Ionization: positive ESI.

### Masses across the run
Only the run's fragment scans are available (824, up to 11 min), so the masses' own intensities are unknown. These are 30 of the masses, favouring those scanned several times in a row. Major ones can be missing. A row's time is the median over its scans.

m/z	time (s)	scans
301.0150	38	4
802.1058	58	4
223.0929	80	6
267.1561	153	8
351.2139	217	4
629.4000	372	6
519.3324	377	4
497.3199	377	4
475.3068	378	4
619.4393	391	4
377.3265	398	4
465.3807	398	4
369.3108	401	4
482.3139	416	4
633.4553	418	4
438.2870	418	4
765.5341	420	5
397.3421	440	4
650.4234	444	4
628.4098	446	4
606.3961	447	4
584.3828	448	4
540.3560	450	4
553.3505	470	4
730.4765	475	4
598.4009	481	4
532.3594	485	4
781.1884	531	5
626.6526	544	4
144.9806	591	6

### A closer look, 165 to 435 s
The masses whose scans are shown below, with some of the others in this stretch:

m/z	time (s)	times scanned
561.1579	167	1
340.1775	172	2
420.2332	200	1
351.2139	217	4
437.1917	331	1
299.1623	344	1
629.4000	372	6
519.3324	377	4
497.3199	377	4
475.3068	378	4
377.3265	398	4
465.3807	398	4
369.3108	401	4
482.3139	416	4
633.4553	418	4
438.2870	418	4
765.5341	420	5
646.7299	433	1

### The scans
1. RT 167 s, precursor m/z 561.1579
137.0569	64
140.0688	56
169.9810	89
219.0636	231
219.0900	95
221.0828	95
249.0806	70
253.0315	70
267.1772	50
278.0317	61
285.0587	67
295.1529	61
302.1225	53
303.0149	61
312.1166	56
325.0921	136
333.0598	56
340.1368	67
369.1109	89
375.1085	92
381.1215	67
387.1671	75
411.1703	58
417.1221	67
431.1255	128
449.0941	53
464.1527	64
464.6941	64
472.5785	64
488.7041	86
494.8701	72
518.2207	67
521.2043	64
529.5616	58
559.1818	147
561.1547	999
Ion formula C25H30NaO13+; adduct and structure open. This ion alone may not settle the call.

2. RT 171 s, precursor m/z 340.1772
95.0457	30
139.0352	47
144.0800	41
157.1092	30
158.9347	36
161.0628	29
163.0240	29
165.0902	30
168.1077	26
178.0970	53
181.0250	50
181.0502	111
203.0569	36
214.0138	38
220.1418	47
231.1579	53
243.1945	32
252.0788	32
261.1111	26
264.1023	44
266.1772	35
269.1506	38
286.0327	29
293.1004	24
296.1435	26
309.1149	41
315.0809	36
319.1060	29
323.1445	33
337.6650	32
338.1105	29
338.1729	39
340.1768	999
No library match. No formula scored well. Precursor loses C2H2O3 to 266.1772. By mass alone: 144.0800 C10H10N+.

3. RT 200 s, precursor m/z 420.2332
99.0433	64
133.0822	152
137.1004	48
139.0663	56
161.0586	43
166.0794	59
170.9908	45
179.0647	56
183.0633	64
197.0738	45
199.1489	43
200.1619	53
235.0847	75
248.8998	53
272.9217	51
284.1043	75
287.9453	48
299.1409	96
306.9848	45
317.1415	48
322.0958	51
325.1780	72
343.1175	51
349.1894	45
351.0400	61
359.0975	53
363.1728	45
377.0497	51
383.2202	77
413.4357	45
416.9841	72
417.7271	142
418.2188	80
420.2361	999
Tentative composition C21H35NNaO6+. This ion alone may not settle the call.

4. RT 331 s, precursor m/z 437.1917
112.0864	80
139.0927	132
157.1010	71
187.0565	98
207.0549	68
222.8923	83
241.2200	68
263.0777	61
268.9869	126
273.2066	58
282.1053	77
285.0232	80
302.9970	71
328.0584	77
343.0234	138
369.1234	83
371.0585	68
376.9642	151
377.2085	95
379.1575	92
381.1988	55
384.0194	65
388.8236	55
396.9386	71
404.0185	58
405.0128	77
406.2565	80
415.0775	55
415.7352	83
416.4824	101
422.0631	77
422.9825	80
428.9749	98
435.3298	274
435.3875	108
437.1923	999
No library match. No formula scored well. By mass alone: 157.1010 C12H13+, 112.0864 C5H10N3+.

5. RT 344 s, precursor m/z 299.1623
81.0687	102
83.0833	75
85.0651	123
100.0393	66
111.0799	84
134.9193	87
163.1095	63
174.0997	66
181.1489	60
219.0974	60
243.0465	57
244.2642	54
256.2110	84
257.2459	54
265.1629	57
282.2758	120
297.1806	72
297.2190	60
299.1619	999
Tentative composition C17H24NaO3+. This ion alone may not settle the call.

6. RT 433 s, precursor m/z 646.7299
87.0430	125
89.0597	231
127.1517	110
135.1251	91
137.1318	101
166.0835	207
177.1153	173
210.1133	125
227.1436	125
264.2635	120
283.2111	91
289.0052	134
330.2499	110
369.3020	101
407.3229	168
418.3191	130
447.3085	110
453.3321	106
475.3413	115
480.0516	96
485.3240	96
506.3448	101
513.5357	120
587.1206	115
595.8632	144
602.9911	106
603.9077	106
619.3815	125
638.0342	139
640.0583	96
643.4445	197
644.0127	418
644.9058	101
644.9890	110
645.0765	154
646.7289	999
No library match. No formula scored well. By mass alone: 137.1318 C10H17+, 89.0597 C4H9O2+.

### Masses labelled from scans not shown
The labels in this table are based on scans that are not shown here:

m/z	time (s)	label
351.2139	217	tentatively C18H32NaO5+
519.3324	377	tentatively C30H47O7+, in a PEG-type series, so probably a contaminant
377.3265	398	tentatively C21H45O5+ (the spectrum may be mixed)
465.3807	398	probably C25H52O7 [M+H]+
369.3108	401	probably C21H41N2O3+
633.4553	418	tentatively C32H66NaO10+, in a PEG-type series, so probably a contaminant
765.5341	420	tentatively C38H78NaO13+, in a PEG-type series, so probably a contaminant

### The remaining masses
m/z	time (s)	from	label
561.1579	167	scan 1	probably C25H30NaO13+
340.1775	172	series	probably a PEG-type polymer or detergent, one of a series with steps of C2H4O
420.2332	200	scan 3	tentatively C21H35NNaO6+
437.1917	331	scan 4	no label
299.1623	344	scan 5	tentatively C17H24NaO3+
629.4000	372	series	probably a PEG-type polymer or detergent, one of a series with steps of C2H4O
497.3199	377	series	probably a PEG-type polymer or detergent, one of a series with steps of C2H4O
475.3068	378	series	probably a PEG-type polymer or detergent, one of a series with steps of C2H4O
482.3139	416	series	probably a PEG-type polymer or detergent, one of a series with steps of C2H4O
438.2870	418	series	probably a PEG-type polymer or detergent, one of a series with steps of C2H4O
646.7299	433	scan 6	no label